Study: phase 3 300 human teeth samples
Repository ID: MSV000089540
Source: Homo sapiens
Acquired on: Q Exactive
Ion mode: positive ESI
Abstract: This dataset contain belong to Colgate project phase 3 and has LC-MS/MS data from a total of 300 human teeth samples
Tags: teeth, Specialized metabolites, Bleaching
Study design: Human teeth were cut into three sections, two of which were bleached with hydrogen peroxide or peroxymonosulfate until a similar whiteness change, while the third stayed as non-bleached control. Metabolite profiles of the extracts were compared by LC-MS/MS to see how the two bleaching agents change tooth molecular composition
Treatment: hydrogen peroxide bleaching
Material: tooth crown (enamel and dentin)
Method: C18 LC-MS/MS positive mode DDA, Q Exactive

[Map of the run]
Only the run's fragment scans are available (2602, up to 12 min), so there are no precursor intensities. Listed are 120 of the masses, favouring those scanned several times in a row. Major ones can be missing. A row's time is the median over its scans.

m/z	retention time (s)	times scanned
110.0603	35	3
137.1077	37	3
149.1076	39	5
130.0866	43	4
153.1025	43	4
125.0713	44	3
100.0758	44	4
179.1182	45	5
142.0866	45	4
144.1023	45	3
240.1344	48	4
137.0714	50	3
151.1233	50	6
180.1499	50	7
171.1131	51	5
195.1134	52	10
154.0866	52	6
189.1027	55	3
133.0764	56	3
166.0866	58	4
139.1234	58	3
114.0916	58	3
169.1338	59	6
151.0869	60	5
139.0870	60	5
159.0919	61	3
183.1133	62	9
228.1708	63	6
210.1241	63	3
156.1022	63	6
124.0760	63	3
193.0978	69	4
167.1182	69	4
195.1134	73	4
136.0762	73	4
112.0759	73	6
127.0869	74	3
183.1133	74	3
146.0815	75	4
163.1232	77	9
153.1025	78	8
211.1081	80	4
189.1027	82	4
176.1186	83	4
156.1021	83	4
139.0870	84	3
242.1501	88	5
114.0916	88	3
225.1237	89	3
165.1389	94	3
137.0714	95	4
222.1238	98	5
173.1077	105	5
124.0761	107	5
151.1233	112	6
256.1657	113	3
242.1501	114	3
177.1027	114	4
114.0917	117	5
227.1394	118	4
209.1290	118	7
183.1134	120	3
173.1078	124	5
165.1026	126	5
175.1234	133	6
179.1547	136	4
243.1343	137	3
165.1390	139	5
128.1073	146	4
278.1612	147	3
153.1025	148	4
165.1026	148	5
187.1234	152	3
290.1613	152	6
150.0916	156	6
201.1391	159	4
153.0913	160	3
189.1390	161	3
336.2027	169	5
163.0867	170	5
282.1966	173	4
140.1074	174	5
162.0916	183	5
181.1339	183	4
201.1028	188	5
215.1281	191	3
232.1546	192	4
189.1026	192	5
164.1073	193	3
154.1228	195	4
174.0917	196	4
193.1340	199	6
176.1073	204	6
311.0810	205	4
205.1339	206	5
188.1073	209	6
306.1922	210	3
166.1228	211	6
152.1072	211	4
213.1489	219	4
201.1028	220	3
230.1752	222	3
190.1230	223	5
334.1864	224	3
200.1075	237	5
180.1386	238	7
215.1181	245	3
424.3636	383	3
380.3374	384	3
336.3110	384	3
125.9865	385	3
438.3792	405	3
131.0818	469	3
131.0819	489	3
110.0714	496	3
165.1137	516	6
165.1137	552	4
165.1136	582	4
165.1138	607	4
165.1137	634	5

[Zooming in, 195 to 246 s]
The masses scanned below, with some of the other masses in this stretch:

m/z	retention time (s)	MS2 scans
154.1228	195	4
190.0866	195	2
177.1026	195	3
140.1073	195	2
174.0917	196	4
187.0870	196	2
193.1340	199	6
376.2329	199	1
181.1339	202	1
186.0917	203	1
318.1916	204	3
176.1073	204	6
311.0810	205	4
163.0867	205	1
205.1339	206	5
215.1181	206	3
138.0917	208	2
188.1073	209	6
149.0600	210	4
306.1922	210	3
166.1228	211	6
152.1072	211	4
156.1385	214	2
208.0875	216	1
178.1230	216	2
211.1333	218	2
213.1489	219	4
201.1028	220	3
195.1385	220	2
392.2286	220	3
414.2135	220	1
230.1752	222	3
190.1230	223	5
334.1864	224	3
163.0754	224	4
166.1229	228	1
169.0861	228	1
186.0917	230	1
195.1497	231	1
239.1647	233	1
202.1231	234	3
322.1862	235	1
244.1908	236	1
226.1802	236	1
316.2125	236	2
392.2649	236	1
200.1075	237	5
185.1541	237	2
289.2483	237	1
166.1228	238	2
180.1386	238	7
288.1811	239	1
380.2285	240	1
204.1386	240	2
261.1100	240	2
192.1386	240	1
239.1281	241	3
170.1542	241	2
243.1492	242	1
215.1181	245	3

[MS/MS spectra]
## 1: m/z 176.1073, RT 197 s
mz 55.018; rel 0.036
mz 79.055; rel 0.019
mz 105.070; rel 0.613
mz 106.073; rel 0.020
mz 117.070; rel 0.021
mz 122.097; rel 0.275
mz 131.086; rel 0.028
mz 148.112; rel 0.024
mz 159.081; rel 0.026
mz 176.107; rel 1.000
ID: The ion is C11H14NO+.
Fragment ions:
- m/z 176.107 precursor
- m/z 159.081 C11H11O+
- m/z 131.086 C10H11+
- m/z 122.097 C8H12N+
- m/z 105.070 C8H9+
- m/z 55.018 C3H3O+

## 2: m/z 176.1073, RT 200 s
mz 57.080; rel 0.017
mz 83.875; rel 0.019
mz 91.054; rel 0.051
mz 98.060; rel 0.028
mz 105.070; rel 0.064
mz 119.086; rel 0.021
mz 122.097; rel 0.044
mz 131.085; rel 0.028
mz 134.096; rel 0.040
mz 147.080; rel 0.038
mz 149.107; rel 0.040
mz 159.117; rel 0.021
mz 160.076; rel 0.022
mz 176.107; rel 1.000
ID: The ion is C11H14NO+.
Fragment ions:
- m/z 176.107 precursor
- m/z 160.076 C10H10NO+
- m/z 147.080 C10H11O+
- m/z 134.096 C9H12N+
- m/z 131.085 C10H11+
- m/z 122.097 C8H12N+
- m/z 119.086 C9H11+
- m/z 105.070 C8H9+
- m/z 98.060 C5H8NO+
- m/z 91.054 C7H7+

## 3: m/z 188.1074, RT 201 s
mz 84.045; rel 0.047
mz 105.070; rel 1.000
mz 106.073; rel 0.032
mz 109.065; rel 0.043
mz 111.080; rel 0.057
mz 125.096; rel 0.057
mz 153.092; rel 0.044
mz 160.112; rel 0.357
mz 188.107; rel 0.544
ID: The ion is C12H14NO+.
Fragment ions:
- m/z 188.107 precursor
- m/z 160.112 C11H14N+
- m/z 111.080 C7H11O+
- m/z 109.065 C7H9O+
- m/z 105.070 C8H9+
- m/z 84.045 C4H6NO+

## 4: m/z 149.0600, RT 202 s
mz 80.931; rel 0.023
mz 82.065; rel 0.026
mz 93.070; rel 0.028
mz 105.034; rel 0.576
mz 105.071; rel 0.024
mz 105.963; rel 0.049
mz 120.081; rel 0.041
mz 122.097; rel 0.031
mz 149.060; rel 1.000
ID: The ion is C9H9O2+.
Ranked candidates:
- Cinnamic acid, O=C(O)C=Cc1ccccc1 as [M+H]+: 23%
- Vinyl benzoate, C=COC(=O)c1ccccc1 as [M+H]+: 8%
- 2-Hydroxyethyl benzoate, O=C(OCCO)c1ccccc1 as [M+H-H2O]+: 5%
- 2-phenyl-1,3-dioxolan-2-ol, OC1(c2ccccc2)OCCO1 as [M+H-H2O]+: 3%
- something else: 61%
Fragment ions:
- m/z 149.060 precursor
- m/z 105.071 C8H9+
- m/z 105.034 C7H5O+
- m/z 93.070 C7H9+

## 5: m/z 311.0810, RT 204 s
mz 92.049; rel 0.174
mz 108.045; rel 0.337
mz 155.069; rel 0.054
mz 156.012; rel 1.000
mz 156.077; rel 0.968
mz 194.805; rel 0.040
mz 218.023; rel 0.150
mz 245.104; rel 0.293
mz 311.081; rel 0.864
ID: [M+H]+, C12H14N4O4S, COc1cc(NS(=O)(=O)c2ccc(N)cc2)nc(OC)n1, Sulfadimethoxine [level 2] Ambiguous: Sulfadoxine (COc1ncnc(NS(=O)(=O)c2ccc(N)cc2)c1OC) fits too.
Fragment ions:
- m/z 311.081 precursor
- m/z 245.104 C12H13N4O2+
- m/z 218.023 C6H8N3O4S+
- m/z 156.077 C6H10N3O2+
- m/z 156.012 C6H6NO2S+
- m/z 108.045 C6H6NO+
- m/z 92.049 C6H6N+

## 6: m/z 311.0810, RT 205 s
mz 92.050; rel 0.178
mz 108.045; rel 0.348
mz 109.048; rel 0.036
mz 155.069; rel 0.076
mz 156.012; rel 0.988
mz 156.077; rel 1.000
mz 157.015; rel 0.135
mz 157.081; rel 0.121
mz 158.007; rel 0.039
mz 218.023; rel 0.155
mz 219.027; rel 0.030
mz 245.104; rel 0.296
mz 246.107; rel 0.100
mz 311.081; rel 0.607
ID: Neutral formula C12H14N4O4S ([M+H]+); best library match Sulfadimethoxine, SMILES COc1cc(NS(=O)(=O)c2ccc(N)cc2)nc(OC)n1. The spectrum does not separate it from Sulfadoxine (COc1ncnc(NS(=O)(=O)c2ccc(N)cc2)c1OC).
Fragment ions:
- m/z 311.081 precursor
- m/z 245.104 C12H13N4O2+
- m/z 218.023 C6H8N3O4S+
- m/z 156.077 C6H10N3O2+
- m/z 156.012 C6H6NO2S+
- m/z 108.045 C6H6NO+
- m/z 92.050 C6H6N+

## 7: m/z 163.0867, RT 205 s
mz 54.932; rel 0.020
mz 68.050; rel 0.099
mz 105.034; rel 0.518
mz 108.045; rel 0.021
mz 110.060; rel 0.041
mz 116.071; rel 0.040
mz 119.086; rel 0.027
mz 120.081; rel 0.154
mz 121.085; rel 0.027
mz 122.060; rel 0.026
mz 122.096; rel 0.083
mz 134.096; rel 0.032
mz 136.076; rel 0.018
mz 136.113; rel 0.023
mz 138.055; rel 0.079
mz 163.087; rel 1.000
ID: C9H11N2O+; most likely C9H10N2O as [M+H]+. No structure assigned.
Ranked candidates for C9H10N2O [M+H]+:
- Aminorex, NC1=NCC(c2ccccc2)O1: 7%
- N-(1-aminoethylidene)benzamide, CC(N)=NC(=O)c1ccccc1: 4%
- N-(methyliminomethyl)benzamide, CN=CNC(=O)c1ccccc1: 4%
- something else: 85%
Fragment ions:
- m/z 163.087 precursor
- m/z 122.060 C7H8NO+
- m/z 120.081 C8H10N+
- m/z 110.060 C6H8NO+
- m/z 108.045 C6H6NO+
- m/z 105.034 C7H5O+
- m/z 68.050 C4H6N+

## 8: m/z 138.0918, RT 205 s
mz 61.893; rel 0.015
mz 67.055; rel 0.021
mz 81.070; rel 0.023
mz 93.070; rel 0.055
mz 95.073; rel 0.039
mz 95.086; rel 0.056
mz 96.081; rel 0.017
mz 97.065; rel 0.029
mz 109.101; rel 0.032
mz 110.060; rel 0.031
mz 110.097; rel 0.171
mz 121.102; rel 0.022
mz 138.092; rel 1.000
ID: The ion is C8H12NO+.
Fragment ions:
- m/z 138.092 precursor
- m/z 110.097 C7H12N+
- m/z 110.060 C6H8NO+
- m/z 97.065 C6H9O+
- m/z 96.081 C6H10N+
- m/z 95.086 C7H11+
- m/z 93.070 C7H9+
- m/z 81.070 C6H9+
- m/z 67.055 C5H7+

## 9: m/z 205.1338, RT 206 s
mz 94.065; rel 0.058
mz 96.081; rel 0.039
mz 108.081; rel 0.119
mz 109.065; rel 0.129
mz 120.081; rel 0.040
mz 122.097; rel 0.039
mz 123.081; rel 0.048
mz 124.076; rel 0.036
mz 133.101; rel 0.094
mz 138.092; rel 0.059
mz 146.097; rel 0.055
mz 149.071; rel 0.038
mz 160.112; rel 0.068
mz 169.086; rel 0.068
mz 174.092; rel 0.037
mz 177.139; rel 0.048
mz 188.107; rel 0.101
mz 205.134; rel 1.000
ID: C12H17N2O+; most likely C12H16N2O as [M+H]+. No structure assigned.
Fragment ions:
- m/z 205.134 precursor
- m/z 188.107 C12H14NO+
- m/z 177.139 C11H17N2+
- m/z 174.092 C11H12NO+
- m/z 160.112 C11H14N+
- m/z 149.071 C8H9N2O+
- m/z 146.097 C10H12N+
- m/z 138.092 C8H12NO+
- m/z 133.101 C10H13+
- m/z 124.076 C7H10NO+
- m/z 123.081 C8H11O+
- m/z 122.097 C8H12N+
- m/z 120.081 C8H10N+
- m/z 109.065 C7H9O+
- m/z 108.081 C7H10N+
- m/z 96.081 C6H10N+
- m/z 94.065 C6H8N+

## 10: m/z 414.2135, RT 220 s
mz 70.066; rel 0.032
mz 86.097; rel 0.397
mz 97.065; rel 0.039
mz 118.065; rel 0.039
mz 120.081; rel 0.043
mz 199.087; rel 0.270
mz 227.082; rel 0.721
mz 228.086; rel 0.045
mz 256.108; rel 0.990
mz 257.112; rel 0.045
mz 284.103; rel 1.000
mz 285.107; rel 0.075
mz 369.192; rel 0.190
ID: The ion is C21H28N5O4+.
Fragment ions:
- m/z 369.192 C20H25N4O3+
- m/z 284.103 C15H14N3O3+
- m/z 256.108 C14H14N3O2+
- m/z 227.082 C13H11N2O2+
- m/z 199.087 C12H11N2O+
- m/z 120.081 C8H10N+
- m/z 86.097 C5H12N+

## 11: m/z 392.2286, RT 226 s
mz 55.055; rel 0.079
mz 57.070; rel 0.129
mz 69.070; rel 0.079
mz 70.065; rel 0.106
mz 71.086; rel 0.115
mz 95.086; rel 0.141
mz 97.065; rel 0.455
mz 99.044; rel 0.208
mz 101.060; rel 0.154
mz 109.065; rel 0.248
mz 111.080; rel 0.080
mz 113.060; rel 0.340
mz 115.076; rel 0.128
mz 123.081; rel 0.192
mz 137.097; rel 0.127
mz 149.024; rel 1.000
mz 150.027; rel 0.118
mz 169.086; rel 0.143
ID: C18H34NO8+; most likely C18H30O8 as [M+NH4]+. No structure assigned.
Fragment ions:
- m/z 169.086 C9H13O3+
- m/z 149.024 C8H5O3+
- m/z 137.097 C9H13O+
- m/z 123.081 C8H11O+
- m/z 115.076 C6H11O2+
- m/z 113.060 C6H9O2+
- m/z 111.080 C7H11O+
- m/z 109.065 C7H9O+
- m/z 101.060 C5H9O2+
- m/z 99.044 C5H7O2+
- m/z 97.065 C6H9O+
- m/z 95.086 C7H11+
- m/z 71.086 C5H11+
- m/z 69.070 C5H9+
- m/z 57.070 C4H9+
- m/z 55.055 C4H7+

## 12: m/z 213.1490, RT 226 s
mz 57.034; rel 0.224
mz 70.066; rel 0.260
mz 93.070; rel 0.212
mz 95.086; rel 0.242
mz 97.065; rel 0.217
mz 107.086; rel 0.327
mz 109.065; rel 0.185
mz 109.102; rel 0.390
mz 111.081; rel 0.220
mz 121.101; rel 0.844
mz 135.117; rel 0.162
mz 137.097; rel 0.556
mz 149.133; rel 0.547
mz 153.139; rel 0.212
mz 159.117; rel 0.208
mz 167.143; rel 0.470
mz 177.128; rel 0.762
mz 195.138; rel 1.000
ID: Formula only (level 4): ion C12H21O3+; adduct uncertain.
Fragment ions:
- m/z 195.138 C12H19O2+
- m/z 177.128 C12H17O+
- m/z 167.143 C11H19O+
- m/z 159.117 C12H15+
- m/z 149.133 C11H17+
- m/z 137.097 C9H13O+
- m/z 135.117 C10H15+
- m/z 121.101 C9H13+
- m/z 111.081 C7H11O+
- m/z 109.102 C8H13+
- m/z 109.065 C7H9O+
- m/z 107.086 C8H11+
- m/z 97.065 C6H9O+
- m/z 95.086 C7H11+
- m/z 93.070 C7H9+
- m/z 57.034 C3H5O+

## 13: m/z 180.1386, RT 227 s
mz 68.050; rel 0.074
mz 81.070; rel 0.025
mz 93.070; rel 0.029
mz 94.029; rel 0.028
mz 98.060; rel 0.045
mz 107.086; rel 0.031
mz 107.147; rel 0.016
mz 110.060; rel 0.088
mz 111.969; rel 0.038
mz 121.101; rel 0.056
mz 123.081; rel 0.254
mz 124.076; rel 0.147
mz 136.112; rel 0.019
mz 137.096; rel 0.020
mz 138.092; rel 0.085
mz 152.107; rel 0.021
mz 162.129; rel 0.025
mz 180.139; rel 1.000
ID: The ion is C11H18NO+.
Fragment ions:
- m/z 180.139 precursor
- m/z 162.129 C11H16N+
- m/z 152.107 C9H14NO+
- m/z 138.092 C8H12NO+
- m/z 137.096 C9H13O+
- m/z 136.112 C9H14N+
- m/z 124.076 C7H10NO+
- m/z 123.081 C8H11O+
- m/z 121.101 C9H13+
- m/z 110.060 C6H8NO+
- m/z 107.086 C8H11+
- m/z 98.060 C5H8NO+
- m/z 94.029 C5H4NO+
- m/z 93.070 C7H9+
- m/z 81.070 C6H9+
- m/z 68.050 C4H6N+

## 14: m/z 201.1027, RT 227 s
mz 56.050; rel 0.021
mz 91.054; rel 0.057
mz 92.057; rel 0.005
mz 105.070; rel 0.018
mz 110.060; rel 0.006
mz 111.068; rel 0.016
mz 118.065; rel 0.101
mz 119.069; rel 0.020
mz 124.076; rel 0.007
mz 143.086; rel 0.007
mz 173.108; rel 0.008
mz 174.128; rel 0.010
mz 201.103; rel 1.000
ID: C12H13N2O+; most likely C12H12N2O as [M+H]+. No structure assigned.
Ranked candidates for C12H12N2O [M+H]+:
- 4-benzylidene-2-ethyl-1H-imidazol-5-one, CCC1=NC(=Cc2ccccc2)C(=O)N1: 38%
- something else: 62%
Fragment ions:
- m/z 201.103 precursor
- m/z 173.108 C11H13N2+
- m/z 143.086 C11H11+
- m/z 124.076 C7H10NO+
- m/z 118.065 C8H8N+
- m/z 110.060 C6H8NO+
- m/z 105.070 C8H9+
- m/z 91.054 C7H7+
- m/z 56.050 C3H6N+

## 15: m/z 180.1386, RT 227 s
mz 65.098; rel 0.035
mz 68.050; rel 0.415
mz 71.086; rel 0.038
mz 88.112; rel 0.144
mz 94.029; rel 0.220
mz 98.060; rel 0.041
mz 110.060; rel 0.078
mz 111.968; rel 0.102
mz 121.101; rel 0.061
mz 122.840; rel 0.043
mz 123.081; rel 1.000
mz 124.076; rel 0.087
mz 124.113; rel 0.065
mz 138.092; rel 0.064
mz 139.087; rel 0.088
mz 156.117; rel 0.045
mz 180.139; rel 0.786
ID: The ion is C11H18NO+.
Fragment ions:
- m/z 180.139 precursor
- m/z 138.092 C8H12NO+
- m/z 124.113 C8H14N+
- m/z 124.076 C7H10NO+
- m/z 123.081 C8H11O+
- m/z 121.101 C9H13+
- m/z 110.060 C6H8NO+
- m/z 98.060 C5H8NO+
- m/z 94.029 C5H4NO+
- m/z 88.112 C5H14N+
- m/z 68.050 C4H6N+

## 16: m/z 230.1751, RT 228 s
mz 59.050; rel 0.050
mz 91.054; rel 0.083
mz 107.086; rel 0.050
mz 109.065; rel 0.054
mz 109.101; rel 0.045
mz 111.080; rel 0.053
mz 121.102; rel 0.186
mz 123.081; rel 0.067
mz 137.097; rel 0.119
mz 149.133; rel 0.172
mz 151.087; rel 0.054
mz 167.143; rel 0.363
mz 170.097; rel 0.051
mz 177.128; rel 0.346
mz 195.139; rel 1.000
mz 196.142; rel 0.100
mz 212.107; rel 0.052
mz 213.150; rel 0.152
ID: C12H24NO3+; most likely C12H20O3 as [M+NH4]+. No structure assigned. Likely class: Lactones.
Fragment ions:
- m/z 213.150 C12H21O3+
- m/z 195.139 C12H19O2+
- m/z 177.128 C12H17O+
- m/z 167.143 C11H19O+
- m/z 149.133 C11H17+
- m/z 137.097 C9H13O+
- m/z 123.081 C8H11O+
- m/z 121.102 C9H13+
- m/z 111.080 C7H11O+
- m/z 109.101 C8H13+
- m/z 109.065 C7H9O+
- m/z 107.086 C8H11+
- m/z 91.054 C7H7+
- m/z 59.050 C3H7O+

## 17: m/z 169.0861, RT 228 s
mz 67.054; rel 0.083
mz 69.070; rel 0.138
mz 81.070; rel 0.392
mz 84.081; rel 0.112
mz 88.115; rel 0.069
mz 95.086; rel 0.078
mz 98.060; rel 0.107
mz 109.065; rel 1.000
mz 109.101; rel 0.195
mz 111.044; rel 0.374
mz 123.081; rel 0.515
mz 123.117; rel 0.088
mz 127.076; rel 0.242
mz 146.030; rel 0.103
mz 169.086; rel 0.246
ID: Formula only (level 4): ion C9H13O3+; adduct uncertain.
Fragment ions:
- m/z 169.086 precursor
- m/z 127.076 C7H11O2+
- m/z 123.081 C8H11O+
- m/z 111.044 C6H7O2+
- m/z 109.065 C7H9O+
- m/z 95.086 C7H11+
- m/z 81.070 C6H9+
- m/z 69.070 C5H9+
- m/z 67.054 C5H7+

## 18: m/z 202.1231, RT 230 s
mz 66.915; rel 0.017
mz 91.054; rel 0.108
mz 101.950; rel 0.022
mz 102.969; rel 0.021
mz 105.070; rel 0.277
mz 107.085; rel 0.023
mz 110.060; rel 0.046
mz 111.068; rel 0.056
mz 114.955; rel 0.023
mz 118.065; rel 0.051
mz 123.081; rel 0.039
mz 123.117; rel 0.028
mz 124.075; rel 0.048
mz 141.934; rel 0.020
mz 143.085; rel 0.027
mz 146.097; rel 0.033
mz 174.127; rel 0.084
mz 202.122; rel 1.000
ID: The ion is C13H16NO+.
Fragment ions:
- m/z 202.122 precursor
- m/z 174.127 C12H16N+
- m/z 146.097 C10H12N+
- m/z 124.075 C7H10NO+
- m/z 123.081 C8H11O+
- m/z 118.065 C8H8N+
- m/z 110.060 C6H8NO+
- m/z 107.085 C8H11+
- m/z 105.070 C8H9+
- m/z 91.054 C7H7+

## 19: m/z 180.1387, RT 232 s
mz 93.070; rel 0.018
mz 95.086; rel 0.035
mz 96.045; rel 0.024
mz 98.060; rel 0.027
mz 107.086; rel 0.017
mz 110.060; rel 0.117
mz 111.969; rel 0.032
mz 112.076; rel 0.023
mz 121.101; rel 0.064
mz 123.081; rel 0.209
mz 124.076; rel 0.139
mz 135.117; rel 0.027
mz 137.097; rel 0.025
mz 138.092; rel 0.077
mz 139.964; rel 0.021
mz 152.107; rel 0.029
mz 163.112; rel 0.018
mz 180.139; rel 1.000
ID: The ion is C11H18NO+.
Fragment ions:
- m/z 180.139 precursor
- m/z 163.112 C11H15O+
- m/z 152.107 C9H14NO+
- m/z 138.092 C8H12NO+
- m/z 137.097 C9H13O+
- m/z 135.117 C10H15+
- m/z 124.076 C7H10NO+
- m/z 123.081 C8H11O+
- m/z 121.101 C9H13+
- m/z 112.076 C6H10NO+
- m/z 110.060 C6H8NO+
- m/z 107.086 C8H11+
- m/z 98.060 C5H8NO+
- m/z 96.045 C5H6NO+
- m/z 95.086 C7H11+
- m/z 93.070 C7H9+

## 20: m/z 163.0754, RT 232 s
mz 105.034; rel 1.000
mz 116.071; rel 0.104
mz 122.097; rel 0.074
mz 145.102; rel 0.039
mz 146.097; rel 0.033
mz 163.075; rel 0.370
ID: The ion is C10H11O2+. Possibly formed in the source.
Fragment ions:
- m/z 163.075 precursor
- m/z 105.034 C7H5O+

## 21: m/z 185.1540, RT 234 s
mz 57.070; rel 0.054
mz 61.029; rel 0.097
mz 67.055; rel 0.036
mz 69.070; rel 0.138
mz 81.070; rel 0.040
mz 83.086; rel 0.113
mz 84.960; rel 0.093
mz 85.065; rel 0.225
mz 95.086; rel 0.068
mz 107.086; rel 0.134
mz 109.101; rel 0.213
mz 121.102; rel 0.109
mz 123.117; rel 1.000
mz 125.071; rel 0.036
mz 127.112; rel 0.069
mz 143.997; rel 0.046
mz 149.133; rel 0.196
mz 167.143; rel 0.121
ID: C11H21O2+; most likely C11H20O2 as [M+H]+. No structure assigned.
Fragment ions:
- m/z 167.143 C11H19O+
- m/z 149.133 C11H17+
- m/z 127.112 C8H15O+
- m/z 123.117 C9H15+
- m/z 121.102 C9H13+
- m/z 109.101 C8H13+
- m/z 107.086 C8H11+
- m/z 95.086 C7H11+
- m/z 85.065 C5H9O+
- m/z 83.086 C6H11+
- m/z 81.070 C6H9+
- m/z 69.070 C5H9+
- m/z 61.029 C2H5O2+
- m/z 57.070 C4H9+

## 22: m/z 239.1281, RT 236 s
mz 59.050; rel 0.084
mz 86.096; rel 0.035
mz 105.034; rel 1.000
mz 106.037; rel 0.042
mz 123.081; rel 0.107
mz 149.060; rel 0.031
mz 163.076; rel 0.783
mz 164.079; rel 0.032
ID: C13H19O4+; most likely C13H18O4 as [M+H]+. No structure assigned.
Ranked candidates for C13H18O4 [M+H]+:
- 2-[2-(2-methoxyethoxy)ethoxy]-1-phenylethanone, COCCOCCOCC(=O)c1ccccc1: 14%
- 1-(2-hydroxypropoxy)propan-2-yl benzoate, CC(O)COCC(C)OC(=O)c1ccccc1: 9%
- something else: 77%
Fragment ions:
- m/z 163.076 C10H11O2+
- m/z 123.081 C8H11O+
- m/z 105.034 C7H5O+
- m/z 59.050 C3H7O+

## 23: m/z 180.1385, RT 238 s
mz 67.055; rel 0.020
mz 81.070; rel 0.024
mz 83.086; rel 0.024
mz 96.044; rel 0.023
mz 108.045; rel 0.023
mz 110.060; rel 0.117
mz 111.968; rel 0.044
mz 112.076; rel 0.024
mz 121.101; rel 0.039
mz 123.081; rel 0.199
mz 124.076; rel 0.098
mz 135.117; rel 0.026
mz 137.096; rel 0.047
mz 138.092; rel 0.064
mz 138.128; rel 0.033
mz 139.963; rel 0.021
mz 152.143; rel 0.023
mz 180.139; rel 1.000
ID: The ion is C11H18NO+.
Fragment ions:
- m/z 180.139 precursor
- m/z 152.143 C10H18N+
- m/z 138.128 C9H16N+
- m/z 138.092 C8H12NO+
- m/z 137.096 C9H13O+
- m/z 135.117 C10H15+
- m/z 124.076 C7H10NO+
- m/z 123.081 C8H11O+
- m/z 121.101 C9H13+
- m/z 112.076 C6H10NO+
- m/z 110.060 C6H8NO+
- m/z 108.045 C6H6NO+
- m/z 96.044 C5H6NO+
- m/z 83.086 C6H11+
- m/z 81.070 C6H9+
- m/z 67.055 C5H7+

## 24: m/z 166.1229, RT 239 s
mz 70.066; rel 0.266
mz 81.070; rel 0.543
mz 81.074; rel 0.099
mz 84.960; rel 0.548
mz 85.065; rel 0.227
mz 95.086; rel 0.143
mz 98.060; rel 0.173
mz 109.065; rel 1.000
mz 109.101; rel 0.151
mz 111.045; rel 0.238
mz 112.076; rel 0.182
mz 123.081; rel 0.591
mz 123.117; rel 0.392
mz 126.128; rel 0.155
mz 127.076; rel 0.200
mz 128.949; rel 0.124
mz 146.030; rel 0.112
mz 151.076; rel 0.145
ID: The ion is C10H16NO+.
Fragment ions:
- m/z 123.117 C9H15+
- m/z 123.081 C8H11O+
- m/z 112.076 C6H10NO+
- m/z 109.101 C8H13+
- m/z 109.065 C7H9O+
- m/z 98.060 C5H8NO+
- m/z 95.086 C7H11+
- m/z 85.065 C5H9O+
- m/z 81.070 C6H9+
- m/z 70.066 C4H8N+

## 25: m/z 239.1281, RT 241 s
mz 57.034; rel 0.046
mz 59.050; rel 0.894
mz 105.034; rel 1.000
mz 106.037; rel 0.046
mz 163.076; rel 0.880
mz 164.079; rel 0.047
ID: C13H19O4+; most likely C13H18O4 as [M+H]+. No structure assigned.
Ranked candidates for C13H18O4 [M+H]+:
- 2-[2-(2-methoxyethoxy)ethoxy]-1-phenylethanone, COCCOCCOCC(=O)c1ccccc1: 14%
- 1-(2-hydroxypropoxy)propan-2-yl benzoate, CC(O)COCC(C)OC(=O)c1ccccc1: 9%
- something else: 77%
Fragment ions:
- m/z 163.076 C10H11O2+
- m/z 105.034 C7H5O+
- m/z 59.050 C3H7O+
- m/z 57.034 C3H5O+

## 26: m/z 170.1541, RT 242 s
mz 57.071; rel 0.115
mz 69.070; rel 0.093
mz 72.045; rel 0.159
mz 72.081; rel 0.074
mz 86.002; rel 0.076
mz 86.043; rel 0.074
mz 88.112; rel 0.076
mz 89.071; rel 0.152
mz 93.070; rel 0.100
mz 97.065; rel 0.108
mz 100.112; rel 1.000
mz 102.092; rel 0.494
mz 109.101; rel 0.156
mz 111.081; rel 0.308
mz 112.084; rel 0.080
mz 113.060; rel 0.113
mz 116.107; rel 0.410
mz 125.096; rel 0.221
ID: The ion is C10H20NO+.
Fragment ions:
- m/z 125.096 C8H13O+
- m/z 116.107 C6H14NO+
- m/z 111.081 C7H11O+
- m/z 109.101 C8H13+
- m/z 102.092 C5H12NO+
- m/z 100.112 C6H14N+
- m/z 97.065 C6H9O+
- m/z 93.070 C7H9+
- m/z 88.112 C5H14N+
- m/z 72.081 C4H10N+
- m/z 72.045 C3H6NO+
- m/z 69.070 C5H9+
- m/z 57.071 C4H9+

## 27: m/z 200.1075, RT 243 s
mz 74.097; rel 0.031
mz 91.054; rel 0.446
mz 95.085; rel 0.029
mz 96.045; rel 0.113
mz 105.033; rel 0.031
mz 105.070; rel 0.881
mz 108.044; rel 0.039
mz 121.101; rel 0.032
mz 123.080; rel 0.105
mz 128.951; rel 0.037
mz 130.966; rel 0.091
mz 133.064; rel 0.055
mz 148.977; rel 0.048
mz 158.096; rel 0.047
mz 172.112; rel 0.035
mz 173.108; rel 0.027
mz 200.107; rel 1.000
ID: C13H14NO+; most likely C13H13NO as [M+H]+. No structure assigned.
Fragment ions:
- m/z 200.107 precursor
- m/z 158.096 C11H12N+
- m/z 133.064 C9H9O+
- m/z 123.080 C8H11O+
- m/z 108.044 C6H6NO+
- m/z 105.070 C8H9+
- m/z 96.045 C5H6NO+
- m/z 91.054 C7H7+

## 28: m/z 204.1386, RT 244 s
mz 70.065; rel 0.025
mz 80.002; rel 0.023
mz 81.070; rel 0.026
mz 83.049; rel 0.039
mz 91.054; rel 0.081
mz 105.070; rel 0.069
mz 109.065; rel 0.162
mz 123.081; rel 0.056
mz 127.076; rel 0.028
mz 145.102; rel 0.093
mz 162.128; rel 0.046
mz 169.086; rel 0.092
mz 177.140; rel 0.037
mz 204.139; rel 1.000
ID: The ion is C13H18NO+.
Fragment ions:
- m/z 204.139 precursor
- m/z 162.128 C11H16N+
- m/z 145.102 C11H13+
- m/z 123.081 C8H11O+
- m/z 109.065 C7H9O+
- m/z 105.070 C8H9+
- m/z 91.054 C7H7+
- m/z 83.049 C5H7O+
- m/z 81.070 C6H9+
- m/z 70.065 C4H8N+

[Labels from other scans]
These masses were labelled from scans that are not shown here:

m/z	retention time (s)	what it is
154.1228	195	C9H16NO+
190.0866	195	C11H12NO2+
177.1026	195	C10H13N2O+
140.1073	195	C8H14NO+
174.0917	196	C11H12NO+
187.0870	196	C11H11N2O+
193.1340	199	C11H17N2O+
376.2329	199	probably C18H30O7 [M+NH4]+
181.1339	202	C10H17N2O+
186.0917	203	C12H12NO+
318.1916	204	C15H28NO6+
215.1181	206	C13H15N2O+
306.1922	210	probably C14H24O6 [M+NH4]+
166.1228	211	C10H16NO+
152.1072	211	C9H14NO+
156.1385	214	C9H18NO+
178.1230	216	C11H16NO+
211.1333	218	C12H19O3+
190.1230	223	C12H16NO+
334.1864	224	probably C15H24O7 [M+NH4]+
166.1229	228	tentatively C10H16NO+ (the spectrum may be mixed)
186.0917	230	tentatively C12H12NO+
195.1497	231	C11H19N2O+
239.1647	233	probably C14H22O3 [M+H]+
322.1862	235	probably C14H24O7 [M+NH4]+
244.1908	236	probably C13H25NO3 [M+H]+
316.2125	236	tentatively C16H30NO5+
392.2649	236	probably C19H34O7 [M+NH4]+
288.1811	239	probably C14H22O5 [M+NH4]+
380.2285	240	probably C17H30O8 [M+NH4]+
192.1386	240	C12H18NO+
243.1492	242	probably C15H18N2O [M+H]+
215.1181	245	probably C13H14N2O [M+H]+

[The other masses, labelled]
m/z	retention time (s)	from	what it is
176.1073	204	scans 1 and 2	C11H14NO+
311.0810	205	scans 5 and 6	putatively Sulfadimethoxine or an isomer, C12H14N4O4S [M+H]+, often an added standard
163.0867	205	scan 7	probably C9H10N2O [M+H]+
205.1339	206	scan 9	probably C12H16N2O [M+H]+
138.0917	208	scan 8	C8H12NO+
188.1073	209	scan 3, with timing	probably [M+H-NH3]+ of the molecule that gives 205.1339 (C12H16N2O)
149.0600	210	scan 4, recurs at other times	C9H9O2+ (perhaps background, or a peak's tail)
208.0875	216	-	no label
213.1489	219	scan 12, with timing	probably [M+H]+ of the molecule that gives 230.1752 (C12H20O3)
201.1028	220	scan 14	probably C12H12N2O [M+H]+
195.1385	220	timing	probably [M+H-H2O]+ of the molecule that gives 230.1752 (C12H20O3)
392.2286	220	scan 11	probably C18H30O8 [M+NH4]+
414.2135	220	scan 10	C21H28N5O4+
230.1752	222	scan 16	probably C12H20O3 [M+NH4]+
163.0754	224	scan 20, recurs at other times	C10H11O2+ (perhaps background, or a peak's tail)
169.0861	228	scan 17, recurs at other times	C9H13O3+ (perhaps background, or a peak's tail)
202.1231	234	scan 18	C13H16NO+
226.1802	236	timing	probably [M+H-H2O]+ of the molecule that gives 244.1908 (C13H25NO3)
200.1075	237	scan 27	probably C13H13NO [M+H]+
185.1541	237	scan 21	probably C11H20O2 [M+H]+
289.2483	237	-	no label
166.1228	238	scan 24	C10H16NO+
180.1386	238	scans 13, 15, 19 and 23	C11H18NO+
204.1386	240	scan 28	C13H18NO+
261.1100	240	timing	probably [M+Na]+ of the molecule that gives 239.1281 (C13H18O4)
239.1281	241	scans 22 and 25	probably C13H18O4 [M+H]+
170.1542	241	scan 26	C10H20NO+

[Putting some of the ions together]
- At 206 s, 2 masses probably come from one molecule, C12H16N2O: 205.1339 [M+H]+ and 188.1073 [M+H-NH3]+.
- At 222 s, 3 masses probably come from one molecule, C12H20O3: 230.1752 [M+NH4]+, 213.1489 [M+H]+ and 195.1385 [M+H-H2O]+.
- At 236 s, 2 masses probably come from one molecule, C13H25NO3: 244.1908 [M+H]+ and 226.1802 [M+H-H2O]+.
- At 241 s, 2 masses probably come from one molecule, C13H18O4: 239.1281 [M+H]+ and 261.1100 [M+Na]+.